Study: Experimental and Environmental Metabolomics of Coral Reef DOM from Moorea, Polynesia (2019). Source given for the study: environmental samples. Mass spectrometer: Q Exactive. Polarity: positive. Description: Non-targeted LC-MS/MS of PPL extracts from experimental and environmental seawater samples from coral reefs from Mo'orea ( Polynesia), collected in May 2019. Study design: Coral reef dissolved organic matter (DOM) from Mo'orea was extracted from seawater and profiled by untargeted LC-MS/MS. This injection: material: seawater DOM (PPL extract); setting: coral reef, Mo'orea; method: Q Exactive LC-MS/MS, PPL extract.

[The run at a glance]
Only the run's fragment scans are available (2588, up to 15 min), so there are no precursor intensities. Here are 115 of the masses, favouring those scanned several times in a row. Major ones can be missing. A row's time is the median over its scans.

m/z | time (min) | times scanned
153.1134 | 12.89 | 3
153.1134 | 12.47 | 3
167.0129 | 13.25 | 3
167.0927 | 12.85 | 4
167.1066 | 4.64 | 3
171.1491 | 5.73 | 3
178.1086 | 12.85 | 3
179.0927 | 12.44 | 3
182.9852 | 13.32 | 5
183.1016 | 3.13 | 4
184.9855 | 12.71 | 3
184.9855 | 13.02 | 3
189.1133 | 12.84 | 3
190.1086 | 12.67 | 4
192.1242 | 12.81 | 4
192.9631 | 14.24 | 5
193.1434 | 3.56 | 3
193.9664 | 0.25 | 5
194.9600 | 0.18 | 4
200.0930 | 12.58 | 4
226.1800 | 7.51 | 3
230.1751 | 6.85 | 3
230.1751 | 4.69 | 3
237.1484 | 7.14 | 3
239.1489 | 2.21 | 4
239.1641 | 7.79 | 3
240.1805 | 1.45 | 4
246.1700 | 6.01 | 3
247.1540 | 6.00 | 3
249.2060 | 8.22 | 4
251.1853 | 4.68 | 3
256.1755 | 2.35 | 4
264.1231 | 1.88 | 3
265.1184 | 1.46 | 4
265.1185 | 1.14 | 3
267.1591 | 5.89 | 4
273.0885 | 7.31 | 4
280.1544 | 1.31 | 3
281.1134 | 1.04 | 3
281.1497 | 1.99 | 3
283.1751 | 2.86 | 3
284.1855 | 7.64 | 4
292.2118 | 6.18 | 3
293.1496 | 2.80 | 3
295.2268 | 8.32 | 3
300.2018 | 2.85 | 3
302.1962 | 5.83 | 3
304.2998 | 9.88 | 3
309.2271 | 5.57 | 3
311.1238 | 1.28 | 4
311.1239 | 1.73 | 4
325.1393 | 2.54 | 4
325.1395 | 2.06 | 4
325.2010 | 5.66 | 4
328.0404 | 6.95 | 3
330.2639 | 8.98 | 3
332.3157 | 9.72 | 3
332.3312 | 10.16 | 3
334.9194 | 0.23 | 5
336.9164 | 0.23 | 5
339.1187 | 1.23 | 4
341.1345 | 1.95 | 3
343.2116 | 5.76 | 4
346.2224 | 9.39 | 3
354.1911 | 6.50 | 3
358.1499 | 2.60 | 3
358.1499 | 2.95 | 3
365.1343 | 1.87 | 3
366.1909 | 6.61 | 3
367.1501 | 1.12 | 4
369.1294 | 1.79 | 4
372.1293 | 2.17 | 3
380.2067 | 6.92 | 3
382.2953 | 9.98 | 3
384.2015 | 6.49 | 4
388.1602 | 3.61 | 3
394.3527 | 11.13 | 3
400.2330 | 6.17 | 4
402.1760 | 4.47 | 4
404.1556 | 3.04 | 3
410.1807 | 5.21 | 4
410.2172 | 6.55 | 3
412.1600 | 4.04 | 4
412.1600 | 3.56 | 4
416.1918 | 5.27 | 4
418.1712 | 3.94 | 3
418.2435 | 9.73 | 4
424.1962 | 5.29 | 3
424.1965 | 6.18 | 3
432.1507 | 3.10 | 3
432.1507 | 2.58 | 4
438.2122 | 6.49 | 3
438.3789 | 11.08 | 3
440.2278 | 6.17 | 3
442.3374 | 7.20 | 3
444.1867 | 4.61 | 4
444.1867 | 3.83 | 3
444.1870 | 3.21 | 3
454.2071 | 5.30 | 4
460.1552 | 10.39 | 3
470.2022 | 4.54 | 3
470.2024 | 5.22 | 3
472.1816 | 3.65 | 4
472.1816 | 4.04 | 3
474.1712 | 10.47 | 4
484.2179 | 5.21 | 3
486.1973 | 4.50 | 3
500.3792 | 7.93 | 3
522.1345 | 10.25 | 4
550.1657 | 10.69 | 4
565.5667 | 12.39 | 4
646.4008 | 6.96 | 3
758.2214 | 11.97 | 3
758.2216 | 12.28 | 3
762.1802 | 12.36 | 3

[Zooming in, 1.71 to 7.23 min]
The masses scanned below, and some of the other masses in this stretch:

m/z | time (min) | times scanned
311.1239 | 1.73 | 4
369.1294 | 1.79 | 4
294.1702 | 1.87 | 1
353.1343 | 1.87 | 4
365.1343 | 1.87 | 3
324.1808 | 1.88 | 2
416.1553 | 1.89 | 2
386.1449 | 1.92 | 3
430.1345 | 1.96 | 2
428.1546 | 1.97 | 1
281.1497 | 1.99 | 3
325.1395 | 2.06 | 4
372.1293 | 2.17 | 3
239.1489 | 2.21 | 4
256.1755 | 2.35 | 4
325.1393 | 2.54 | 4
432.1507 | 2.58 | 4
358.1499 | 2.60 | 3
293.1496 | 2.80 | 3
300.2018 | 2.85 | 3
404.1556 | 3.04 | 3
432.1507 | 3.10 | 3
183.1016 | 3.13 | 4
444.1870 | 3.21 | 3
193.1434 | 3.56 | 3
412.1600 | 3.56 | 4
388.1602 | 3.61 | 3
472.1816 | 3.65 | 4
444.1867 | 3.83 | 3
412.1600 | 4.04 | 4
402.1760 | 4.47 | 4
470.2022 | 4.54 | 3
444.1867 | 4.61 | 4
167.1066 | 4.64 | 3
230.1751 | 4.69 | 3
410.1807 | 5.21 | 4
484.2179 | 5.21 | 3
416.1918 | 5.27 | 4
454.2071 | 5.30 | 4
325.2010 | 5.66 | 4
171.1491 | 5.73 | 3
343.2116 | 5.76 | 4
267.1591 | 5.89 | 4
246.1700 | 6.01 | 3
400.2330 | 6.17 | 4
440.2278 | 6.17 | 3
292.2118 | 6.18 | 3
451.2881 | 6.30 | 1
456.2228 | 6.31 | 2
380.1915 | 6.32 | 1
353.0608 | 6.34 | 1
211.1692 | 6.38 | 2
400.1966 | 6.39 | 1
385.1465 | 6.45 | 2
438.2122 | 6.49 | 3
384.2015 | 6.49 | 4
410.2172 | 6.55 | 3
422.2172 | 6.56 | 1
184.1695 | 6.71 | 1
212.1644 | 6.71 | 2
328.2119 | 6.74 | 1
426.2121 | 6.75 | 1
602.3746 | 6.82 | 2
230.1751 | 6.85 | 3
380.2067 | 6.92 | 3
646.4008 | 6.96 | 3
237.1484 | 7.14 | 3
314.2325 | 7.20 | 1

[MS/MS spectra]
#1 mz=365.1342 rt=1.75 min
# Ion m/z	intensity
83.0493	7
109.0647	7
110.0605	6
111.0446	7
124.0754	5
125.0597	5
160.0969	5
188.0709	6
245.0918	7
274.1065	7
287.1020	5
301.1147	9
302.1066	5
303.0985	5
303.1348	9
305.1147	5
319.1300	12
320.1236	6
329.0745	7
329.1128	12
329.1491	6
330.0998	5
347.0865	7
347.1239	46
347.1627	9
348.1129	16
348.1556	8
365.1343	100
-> Ion formula C17H21N2O7+; adduct and structure open. (p = 0.98).
Peak formulas, by exact mass:
365.1343: C17H21N2O7+ (precursor)
347.1239: C17H19N2O6+
329.1128: C17H17N2O5+
319.1300: C16H19N2O5+
303.1348: C16H19N2O4+
303.0985: C15H15N2O5+
287.1020: C15H15N2O4+
274.1065: C15H16NO4+
245.0918: C13H13N2O3+
188.0709: C11H10NO2+
160.0969: C7H14NO3+
125.0597: C7H9O2+
124.0754: C7H10NO+
111.0446: C6H7O2+
110.0605: C6H8NO+
109.0647: C7H9O+
83.0493: C5H7O+

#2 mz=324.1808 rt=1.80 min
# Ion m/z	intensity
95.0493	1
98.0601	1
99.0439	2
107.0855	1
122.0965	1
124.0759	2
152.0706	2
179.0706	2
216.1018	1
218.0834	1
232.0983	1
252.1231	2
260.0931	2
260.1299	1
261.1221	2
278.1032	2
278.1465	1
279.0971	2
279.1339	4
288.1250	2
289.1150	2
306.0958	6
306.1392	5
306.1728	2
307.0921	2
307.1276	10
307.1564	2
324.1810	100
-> Tentative composition C17H26NO5+. This scan alone may not settle the call.

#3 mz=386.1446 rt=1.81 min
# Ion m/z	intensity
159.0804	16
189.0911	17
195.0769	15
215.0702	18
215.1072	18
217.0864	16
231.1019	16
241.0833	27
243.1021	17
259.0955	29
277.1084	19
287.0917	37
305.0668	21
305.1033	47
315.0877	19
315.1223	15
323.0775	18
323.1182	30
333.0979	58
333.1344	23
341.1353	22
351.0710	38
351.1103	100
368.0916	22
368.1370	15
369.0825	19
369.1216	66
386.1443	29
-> Ion formula C17H24NO9+; adduct and structure open. This scan alone may not settle the call.

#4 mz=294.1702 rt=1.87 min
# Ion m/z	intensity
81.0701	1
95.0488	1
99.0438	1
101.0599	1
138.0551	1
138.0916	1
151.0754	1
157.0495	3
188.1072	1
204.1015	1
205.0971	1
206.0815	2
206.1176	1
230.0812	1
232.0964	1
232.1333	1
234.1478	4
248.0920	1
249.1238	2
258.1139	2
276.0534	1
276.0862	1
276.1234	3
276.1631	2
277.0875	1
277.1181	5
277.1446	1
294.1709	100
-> Tentative composition C16H24NO4+.

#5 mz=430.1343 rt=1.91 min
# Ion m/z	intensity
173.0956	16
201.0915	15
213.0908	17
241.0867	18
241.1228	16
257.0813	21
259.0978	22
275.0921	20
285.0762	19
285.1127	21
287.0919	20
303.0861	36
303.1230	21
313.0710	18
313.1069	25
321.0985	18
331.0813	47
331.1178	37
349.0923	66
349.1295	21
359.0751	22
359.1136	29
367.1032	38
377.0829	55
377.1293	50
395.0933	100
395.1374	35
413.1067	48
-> Ion C18H24NO11+, likely [M+NH4]+ of C18H20O11; structure open. (p = 0.95).
Peak formulas, by exact mass:
413.1067: C18H21O11+
367.1032: C17H19O9+
359.0751: C18H15O8+
349.0923: C17H17O8+
331.0813: C17H15O7+
313.0710: C17H13O6+
303.1230: C17H19O5+
303.0861: C16H15O6+
287.0919: C16H15O5+
285.1127: C17H17O4+
285.0762: C16H13O5+
275.0921: C15H15O5+
257.0813: C15H13O4+
241.1228: C16H17O2+
241.0867: C15H13O3+
213.0908: C14H13O2+
201.0915: C13H13O2+
173.0956: C12H13O+

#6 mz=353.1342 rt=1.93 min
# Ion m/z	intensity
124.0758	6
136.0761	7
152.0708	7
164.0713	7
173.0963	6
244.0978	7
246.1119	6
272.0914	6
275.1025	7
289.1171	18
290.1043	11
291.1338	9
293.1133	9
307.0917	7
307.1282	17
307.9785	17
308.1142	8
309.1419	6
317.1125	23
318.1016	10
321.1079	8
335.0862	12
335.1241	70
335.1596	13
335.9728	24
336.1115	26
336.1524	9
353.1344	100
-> Tentative composition C16H21N2O7+. (p = 0.60).
Peak formulas, by exact mass:
353.1344: C16H21N2O7+ (precursor)
335.1241: C16H19N2O6+
321.1079: C15H17N2O6+
317.1125: C16H17N2O5+
307.1282: C15H19N2O5+
307.0917: C14H15N2O6+
293.1133: C14H17N2O5+
291.1338: C15H19N2O4+
275.1025: C14H15N2O4+
272.0914: C15H14NO4+
246.1119: C14H16NO3+
244.0978: C14H14NO3+
173.0963: C12H13O+
164.0713: C9H10NO2+
152.0708: C8H10NO2+
136.0761: C8H10NO+
124.0758: C7H10NO+

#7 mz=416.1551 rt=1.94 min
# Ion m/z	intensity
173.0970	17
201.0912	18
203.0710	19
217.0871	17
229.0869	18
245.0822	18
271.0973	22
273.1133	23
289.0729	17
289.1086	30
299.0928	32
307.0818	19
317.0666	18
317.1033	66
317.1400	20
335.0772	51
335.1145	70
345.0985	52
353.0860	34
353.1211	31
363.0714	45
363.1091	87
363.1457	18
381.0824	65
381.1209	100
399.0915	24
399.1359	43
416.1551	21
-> Ion formula C18H26NO10+; adduct and structure open. This scan alone may not settle the call.

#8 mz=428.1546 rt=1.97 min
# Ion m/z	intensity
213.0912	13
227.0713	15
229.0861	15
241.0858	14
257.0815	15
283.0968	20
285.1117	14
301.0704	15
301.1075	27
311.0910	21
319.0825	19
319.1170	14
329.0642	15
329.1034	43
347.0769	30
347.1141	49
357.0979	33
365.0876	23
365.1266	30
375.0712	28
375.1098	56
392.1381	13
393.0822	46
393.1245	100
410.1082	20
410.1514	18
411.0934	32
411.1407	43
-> Ion C19H26NO10+, likely [M+NH4]+ of C19H22O10; structure open.

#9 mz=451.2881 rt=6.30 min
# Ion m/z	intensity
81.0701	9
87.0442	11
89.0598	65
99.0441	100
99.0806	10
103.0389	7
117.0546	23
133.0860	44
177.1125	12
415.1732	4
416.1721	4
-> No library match. Formula: undetermined. Low-mass fragments fit 133.0860 C6H13O3+, 117.0546 C5H9O3+, 103.0389 C4H7O3+, 99.0806 C6H11O+, 99.0441 C5H7O2+, 89.0598 C4H9O2+, 87.0442 C4H7O2+, 81.0701 C6H9+.

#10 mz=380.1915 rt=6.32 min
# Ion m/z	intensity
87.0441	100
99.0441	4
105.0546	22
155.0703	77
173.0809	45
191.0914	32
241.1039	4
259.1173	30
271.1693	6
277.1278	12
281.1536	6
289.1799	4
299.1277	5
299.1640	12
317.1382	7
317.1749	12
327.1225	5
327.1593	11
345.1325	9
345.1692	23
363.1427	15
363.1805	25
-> [M+NH4]+ of C16H26O9; best candidate, uncertain: CC(O)CC(=O)OC(C)CC(=O)OC(C)CC(=O)OC(C)CC(=O)O. (p = 0.69). Likely class: Carboxylic acids and derivatives.
Peak formulas, by exact mass:
277.1278: C12H21O7+
259.1173: C12H19O6+
191.0914: C8H15O5+
173.0809: C8H13O4+
155.0703: C8H11O3+
105.0546: C4H9O3+
99.0441: C5H7O2+
87.0441: C4H7O2+
Ranked candidates for C16H26O9 [M+NH4]+:
CC(O)CC(=O)OC(C)CC(=O)OC(C)CC(=O)OC(C)CC(=O)O 0.69
none of these 0.31

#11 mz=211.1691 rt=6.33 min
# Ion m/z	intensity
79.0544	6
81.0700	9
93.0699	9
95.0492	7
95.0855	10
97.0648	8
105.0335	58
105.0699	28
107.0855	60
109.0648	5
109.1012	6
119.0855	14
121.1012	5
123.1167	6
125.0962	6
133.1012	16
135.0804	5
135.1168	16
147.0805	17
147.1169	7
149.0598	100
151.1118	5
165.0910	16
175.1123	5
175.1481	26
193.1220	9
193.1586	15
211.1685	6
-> Ion C13H23O2+, likely [M+H]+ of C13H22O2; structure open.

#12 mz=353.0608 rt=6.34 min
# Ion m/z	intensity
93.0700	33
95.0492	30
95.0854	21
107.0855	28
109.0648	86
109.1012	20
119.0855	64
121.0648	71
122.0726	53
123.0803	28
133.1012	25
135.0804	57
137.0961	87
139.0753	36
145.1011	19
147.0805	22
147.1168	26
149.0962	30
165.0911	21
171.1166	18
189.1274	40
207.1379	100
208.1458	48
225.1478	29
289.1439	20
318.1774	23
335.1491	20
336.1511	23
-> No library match. Formula: undetermined. Low-mass fragments fit 149.0962 C10H13O+, 147.1168 C11H15+, 145.1011 C11H13+, 137.0961 C9H13O+, 135.0804 C9H11O+, 133.1012 C10H13+, 123.0803 C8H11O+, 121.0648 C8H9O+, 119.0855 C9H11+, 109.1012 C8H13+, 109.0648 C7H9O+, 107.0855 C8H11+, 95.0854 C7H11+, 95.0492 C6H7O+, 93.0700 C7H9+.

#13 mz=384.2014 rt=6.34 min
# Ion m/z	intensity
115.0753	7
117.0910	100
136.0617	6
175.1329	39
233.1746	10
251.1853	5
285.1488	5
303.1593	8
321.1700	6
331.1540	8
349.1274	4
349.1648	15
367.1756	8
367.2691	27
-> Ion C19H30NO7+, likely [M+NH4]+ of C19H26O7; structure open. (p = 0.89).
Peak formulas, by exact mass:
367.1756: C19H27O7+
349.1648: C19H25O6+
331.1540: C19H23O5+
321.1700: C18H25O5+
303.1593: C18H23O4+
285.1488: C18H21O3+
233.1746: C12H25O4+
175.1329: C9H19O3+
117.0910: C6H13O2+
115.0753: C6H11O2+

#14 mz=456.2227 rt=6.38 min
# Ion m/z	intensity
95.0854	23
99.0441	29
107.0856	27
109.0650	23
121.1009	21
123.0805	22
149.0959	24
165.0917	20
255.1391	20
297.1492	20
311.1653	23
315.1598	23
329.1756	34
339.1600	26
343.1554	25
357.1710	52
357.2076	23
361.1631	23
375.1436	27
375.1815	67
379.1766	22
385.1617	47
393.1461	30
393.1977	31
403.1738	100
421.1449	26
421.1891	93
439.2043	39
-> Ion C22H34NO9+, likely [M+NH4]+ of C22H30O9; structure open.

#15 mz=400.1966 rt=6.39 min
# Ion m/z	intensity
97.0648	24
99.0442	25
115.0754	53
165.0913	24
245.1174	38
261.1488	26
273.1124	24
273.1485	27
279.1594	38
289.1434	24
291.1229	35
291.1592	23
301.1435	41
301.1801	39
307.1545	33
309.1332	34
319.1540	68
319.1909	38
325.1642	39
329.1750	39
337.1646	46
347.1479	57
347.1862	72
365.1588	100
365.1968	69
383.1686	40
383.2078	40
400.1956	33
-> Ion C19H30NO8+, likely [M+NH4]+ of C19H26O8; structure open. (p = 0.88).
Peak formulas, by exact mass:
400.1956: C19H30NO8+ (precursor)
365.1588: C19H25O7+
347.1479: C19H23O6+
337.1646: C18H25O6+
325.1642: C17H25O6+
319.1540: C18H23O5+
309.1332: C16H21O6+
307.1545: C17H23O5+
301.1435: C18H21O4+
291.1592: C17H23O4+
291.1229: C16H19O5+
289.1434: C17H21O4+
279.1594: C16H23O4+
273.1485: C17H21O3+
273.1124: C16H17O4+
261.1488: C16H21O3+
165.0913: C10H13O2+
115.0754: C6H11O2+
99.0442: C5H7O2+
97.0648: C6H9O+

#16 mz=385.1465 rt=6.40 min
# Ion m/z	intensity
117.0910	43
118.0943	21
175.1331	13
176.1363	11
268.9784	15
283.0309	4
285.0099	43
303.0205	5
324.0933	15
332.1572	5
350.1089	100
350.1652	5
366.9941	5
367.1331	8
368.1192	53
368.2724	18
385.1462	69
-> Ion formula C16H26NaO9+; adduct and structure open. This scan alone may not settle the call.

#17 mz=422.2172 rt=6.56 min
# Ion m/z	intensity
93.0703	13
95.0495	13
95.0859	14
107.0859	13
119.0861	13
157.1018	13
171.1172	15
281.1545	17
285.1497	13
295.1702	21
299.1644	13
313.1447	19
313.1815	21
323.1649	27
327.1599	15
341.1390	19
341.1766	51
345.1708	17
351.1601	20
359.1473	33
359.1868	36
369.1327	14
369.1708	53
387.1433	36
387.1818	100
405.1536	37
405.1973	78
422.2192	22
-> Ion C22H32NO7+, likely [M+NH4]+ of C22H28O7; structure open.

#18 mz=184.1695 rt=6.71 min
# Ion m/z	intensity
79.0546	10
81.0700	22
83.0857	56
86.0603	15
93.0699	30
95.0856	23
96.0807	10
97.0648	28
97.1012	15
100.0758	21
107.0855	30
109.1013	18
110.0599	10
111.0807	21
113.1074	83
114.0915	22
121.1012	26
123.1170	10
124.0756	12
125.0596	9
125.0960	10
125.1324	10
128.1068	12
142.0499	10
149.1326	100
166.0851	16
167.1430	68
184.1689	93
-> Ion formula C11H22NO+; adduct and structure open. (p = 1.00).
Peak formulas, by exact mass:
184.1689: C11H22NO+ (precursor)
167.1430: C11H19O+
149.1326: C11H17+
128.1068: C7H14NO+
125.1324: C9H17+
125.0960: C8H13O+
123.1170: C9H15+
121.1012: C9H13+
114.0915: C6H12NO+
111.0807: C7H11O+
109.1013: C8H13+
107.0855: C8H11+
100.0758: C5H10NO+
97.1012: C7H13+
97.0648: C6H9O+
96.0807: C6H10N+
95.0856: C7H11+
93.0699: C7H9+
86.0603: C4H8NO+
83.0857: C6H11+
81.0700: C6H9+
79.0546: C6H7+
Ranked candidates for C11H23NO2 [M+H-H2O]+:
3-hydroxyundecanamide, CCCCCCCCC(O)CC(N)=O 0.05
none of these 0.95

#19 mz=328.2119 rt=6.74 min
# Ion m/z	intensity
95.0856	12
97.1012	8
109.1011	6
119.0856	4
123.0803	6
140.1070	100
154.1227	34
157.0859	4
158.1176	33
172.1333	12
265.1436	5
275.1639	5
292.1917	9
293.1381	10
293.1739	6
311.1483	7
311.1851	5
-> Ion formula C17H30NO5+; adduct and structure open. (p = 1.00).
Peak formulas, by exact mass:
311.1851: C17H27O5+
293.1739: C17H25O4+
292.1917: C17H26NO3+
275.1639: C17H23O3+
265.1436: C15H21O4+
172.1333: C9H18NO2+
158.1176: C8H16NO2+
157.0859: C8H13O3+
154.1227: C9H16NO+
140.1070: C8H14NO+
123.0803: C8H11O+
119.0856: C9H11+
109.1011: C8H13+
97.1012: C7H13+
95.0856: C7H11+

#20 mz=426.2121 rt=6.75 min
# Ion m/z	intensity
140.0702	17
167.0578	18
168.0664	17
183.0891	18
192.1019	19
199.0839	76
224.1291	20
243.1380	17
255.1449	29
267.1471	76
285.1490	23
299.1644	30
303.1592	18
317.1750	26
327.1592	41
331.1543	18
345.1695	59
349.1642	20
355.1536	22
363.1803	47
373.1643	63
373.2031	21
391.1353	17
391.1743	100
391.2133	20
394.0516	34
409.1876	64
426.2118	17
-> Ion formula C21H32NO8+; adduct and structure open. (p = 0.99).
Peak formulas, by exact mass:
426.2118: C21H32NO8+ (precursor)
391.1743: C21H27O7+
373.1643: C21H25O6+
363.1803: C20H27O6+
355.1536: C21H23O5+
349.1642: C19H25O6+
345.1695: C20H25O5+
331.1543: C19H23O5+
327.1592: C20H23O4+
317.1750: C19H25O4+
303.1592: C18H23O4+
299.1644: C19H23O3+
285.1490: C18H21O3+
267.1471: C14H21NO4+•
255.1449: C10H23O7+
243.1380: C16H19O2+
224.1291: C12H18NO3+
199.0839: C9H13NO4+•
192.1019: C11H14NO2+
183.0891: C9H13NO3+•
168.0664: C8H10NO3+
167.0578: C8H9NO3+•

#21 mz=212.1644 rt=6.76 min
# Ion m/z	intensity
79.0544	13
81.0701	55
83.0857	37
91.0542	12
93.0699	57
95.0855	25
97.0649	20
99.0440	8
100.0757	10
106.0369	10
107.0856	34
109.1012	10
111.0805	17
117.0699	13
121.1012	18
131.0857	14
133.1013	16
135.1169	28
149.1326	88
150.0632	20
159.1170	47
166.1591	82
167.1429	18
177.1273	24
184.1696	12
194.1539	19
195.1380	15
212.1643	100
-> Ion formula C12H22NO2+; adduct and structure open. (p = 1.00).
Peak formulas, by exact mass:
212.1643: C12H22NO2+ (precursor)
195.1380: C12H19O2+
194.1539: C12H20NO+
184.1696: C11H22NO+
177.1273: C12H17O+
167.1429: C11H19O+
166.1591: C11H20N+
159.1170: C12H15+
149.1326: C11H17+
135.1169: C10H15+
133.1013: C10H13+
131.0857: C10H11+
121.1012: C9H13+
117.0699: C9H9+
111.0805: C7H11O+
109.1012: C8H13+
107.0856: C8H11+
100.0757: C5H10NO+
99.0440: C5H7O2+
97.0649: C6H9O+
95.0855: C7H11+
93.0699: C7H9+
91.0542: C7H7+
83.0857: C6H11+
81.0701: C6H9+
79.0544: C6H7+

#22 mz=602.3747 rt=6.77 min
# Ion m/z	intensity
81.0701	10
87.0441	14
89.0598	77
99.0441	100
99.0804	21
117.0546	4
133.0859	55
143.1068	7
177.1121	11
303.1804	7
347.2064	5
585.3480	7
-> Ion C27H56NO13+, likely [M+NH4]+ of C27H52O13; structure open. (p = 1.00).
Peak formulas, by exact mass:
585.3480: C27H53O13+
303.1804: C15H27O6+
177.1121: C8H17O4+
143.1068: C8H15O2+
133.0859: C6H13O3+
117.0546: C5H9O3+
99.0804: C6H11O+
99.0441: C5H7O2+
89.0598: C4H9O2+
87.0441: C4H7O2+
81.0701: C6H9+

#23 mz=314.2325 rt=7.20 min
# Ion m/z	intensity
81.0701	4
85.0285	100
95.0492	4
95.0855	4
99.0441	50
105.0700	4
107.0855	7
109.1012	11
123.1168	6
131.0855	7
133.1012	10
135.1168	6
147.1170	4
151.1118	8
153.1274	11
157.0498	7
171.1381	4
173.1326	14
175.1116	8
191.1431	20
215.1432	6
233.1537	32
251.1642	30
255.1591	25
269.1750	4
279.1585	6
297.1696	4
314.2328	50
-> Level 3: CAR 10:1 | C17H31NO4 | [M+H]+.
Peak formulas, by exact mass:
314.2328: C17H32NO4+ (precursor)
269.1750: C15H25O4+
255.1591: C14H23O4+
251.1642: C15H23O3+
233.1537: C15H21O2+
215.1432: C15H19O+
171.1381: C10H19O2+
157.0498: C7H9O4+
153.1274: C10H17O+
151.1118: C10H15O+
147.1170: C11H15+
135.1168: C10H15+
133.1012: C10H13+
131.0855: C10H11+
123.1168: C9H15+
109.1012: C8H13+
107.0855: C8H11+
105.0700: C8H9+
99.0441: C5H7O2+
95.0855: C7H11+
95.0492: C6H7O+
85.0285: C4H5O2+
81.0701: C6H9+

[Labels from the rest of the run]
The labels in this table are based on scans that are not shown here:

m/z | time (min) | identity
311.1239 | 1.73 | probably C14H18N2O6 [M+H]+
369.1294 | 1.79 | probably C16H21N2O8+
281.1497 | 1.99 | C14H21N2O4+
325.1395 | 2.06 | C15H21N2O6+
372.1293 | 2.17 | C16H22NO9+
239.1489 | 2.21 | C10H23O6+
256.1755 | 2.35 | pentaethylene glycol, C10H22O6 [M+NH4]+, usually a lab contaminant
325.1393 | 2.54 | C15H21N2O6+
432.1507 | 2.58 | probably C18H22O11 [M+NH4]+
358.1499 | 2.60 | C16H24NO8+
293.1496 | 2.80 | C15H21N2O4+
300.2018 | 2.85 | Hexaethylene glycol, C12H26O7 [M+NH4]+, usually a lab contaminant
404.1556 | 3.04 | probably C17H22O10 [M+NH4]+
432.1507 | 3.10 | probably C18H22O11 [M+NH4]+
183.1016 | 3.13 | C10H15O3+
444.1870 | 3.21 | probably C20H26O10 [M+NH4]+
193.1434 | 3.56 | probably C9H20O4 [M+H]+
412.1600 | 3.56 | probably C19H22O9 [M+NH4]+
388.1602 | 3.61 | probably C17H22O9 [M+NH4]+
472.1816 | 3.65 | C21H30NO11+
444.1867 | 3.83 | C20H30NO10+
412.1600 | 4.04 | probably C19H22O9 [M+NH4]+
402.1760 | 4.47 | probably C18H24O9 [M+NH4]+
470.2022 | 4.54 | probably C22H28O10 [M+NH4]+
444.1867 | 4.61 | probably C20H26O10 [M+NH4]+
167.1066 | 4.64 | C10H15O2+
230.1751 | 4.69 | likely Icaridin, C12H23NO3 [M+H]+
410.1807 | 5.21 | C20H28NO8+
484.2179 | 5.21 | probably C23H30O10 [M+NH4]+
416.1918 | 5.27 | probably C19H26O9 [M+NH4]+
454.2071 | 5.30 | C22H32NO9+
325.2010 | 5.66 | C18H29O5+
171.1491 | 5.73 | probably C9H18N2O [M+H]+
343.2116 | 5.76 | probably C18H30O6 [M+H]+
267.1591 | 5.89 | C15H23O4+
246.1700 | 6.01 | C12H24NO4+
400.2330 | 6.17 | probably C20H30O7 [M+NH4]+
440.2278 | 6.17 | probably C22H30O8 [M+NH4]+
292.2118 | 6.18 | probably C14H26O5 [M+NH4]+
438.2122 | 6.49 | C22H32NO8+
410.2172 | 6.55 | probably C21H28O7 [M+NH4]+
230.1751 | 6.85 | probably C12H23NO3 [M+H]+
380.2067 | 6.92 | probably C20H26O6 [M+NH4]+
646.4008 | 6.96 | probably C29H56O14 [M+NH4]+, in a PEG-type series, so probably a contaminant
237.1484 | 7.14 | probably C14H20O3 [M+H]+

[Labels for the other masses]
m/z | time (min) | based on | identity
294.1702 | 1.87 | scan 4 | tentatively C16H24NO4+
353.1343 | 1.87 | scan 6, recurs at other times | tentatively C16H21N2O7+ (perhaps background, or a peak's tail)
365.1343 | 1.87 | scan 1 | C17H21N2O7+
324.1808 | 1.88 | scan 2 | tentatively C17H26NO5+
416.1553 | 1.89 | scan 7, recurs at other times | probably C18H26NO10+ (perhaps background, or a peak's tail)
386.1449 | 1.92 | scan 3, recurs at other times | probably C17H24NO9+ (perhaps background, or a peak's tail)
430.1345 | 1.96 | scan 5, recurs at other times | probably C18H20O11 [M+NH4]+ (perhaps background, or a peak's tail)
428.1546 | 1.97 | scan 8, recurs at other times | probably C19H22O10 [M+NH4]+ (perhaps background, or a peak's tail)
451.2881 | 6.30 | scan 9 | unknown
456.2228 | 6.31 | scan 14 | probably C22H30O9 [M+NH4]+
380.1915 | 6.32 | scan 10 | tentatively CC(O)CC(=O)OC(C)CC(=O)OC(C)CC(=O)OC(C)CC(=O)O, C16H26O9 [M+NH4]+
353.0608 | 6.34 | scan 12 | unknown
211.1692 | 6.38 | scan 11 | probably C13H22O2 [M+H]+
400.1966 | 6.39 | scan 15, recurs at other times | probably C19H26O8 [M+NH4]+ (perhaps background, or a peak's tail)
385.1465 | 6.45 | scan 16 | probably C16H26NaO9+
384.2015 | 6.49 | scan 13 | probably C19H26O7 [M+NH4]+
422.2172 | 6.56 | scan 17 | probably C22H28O7 [M+NH4]+
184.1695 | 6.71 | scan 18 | C11H22NO+
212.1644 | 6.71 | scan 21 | C12H22NO2+
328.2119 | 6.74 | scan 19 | C17H30NO5+
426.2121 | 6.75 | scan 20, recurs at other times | C21H32NO8+ (perhaps background, or a peak's tail)
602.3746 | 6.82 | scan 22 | probably C27H52O13 [M+NH4]+, in a PEG-type series, so probably a contaminant
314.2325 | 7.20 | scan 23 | CAR 10:1, C17H31NO4 [M+H]+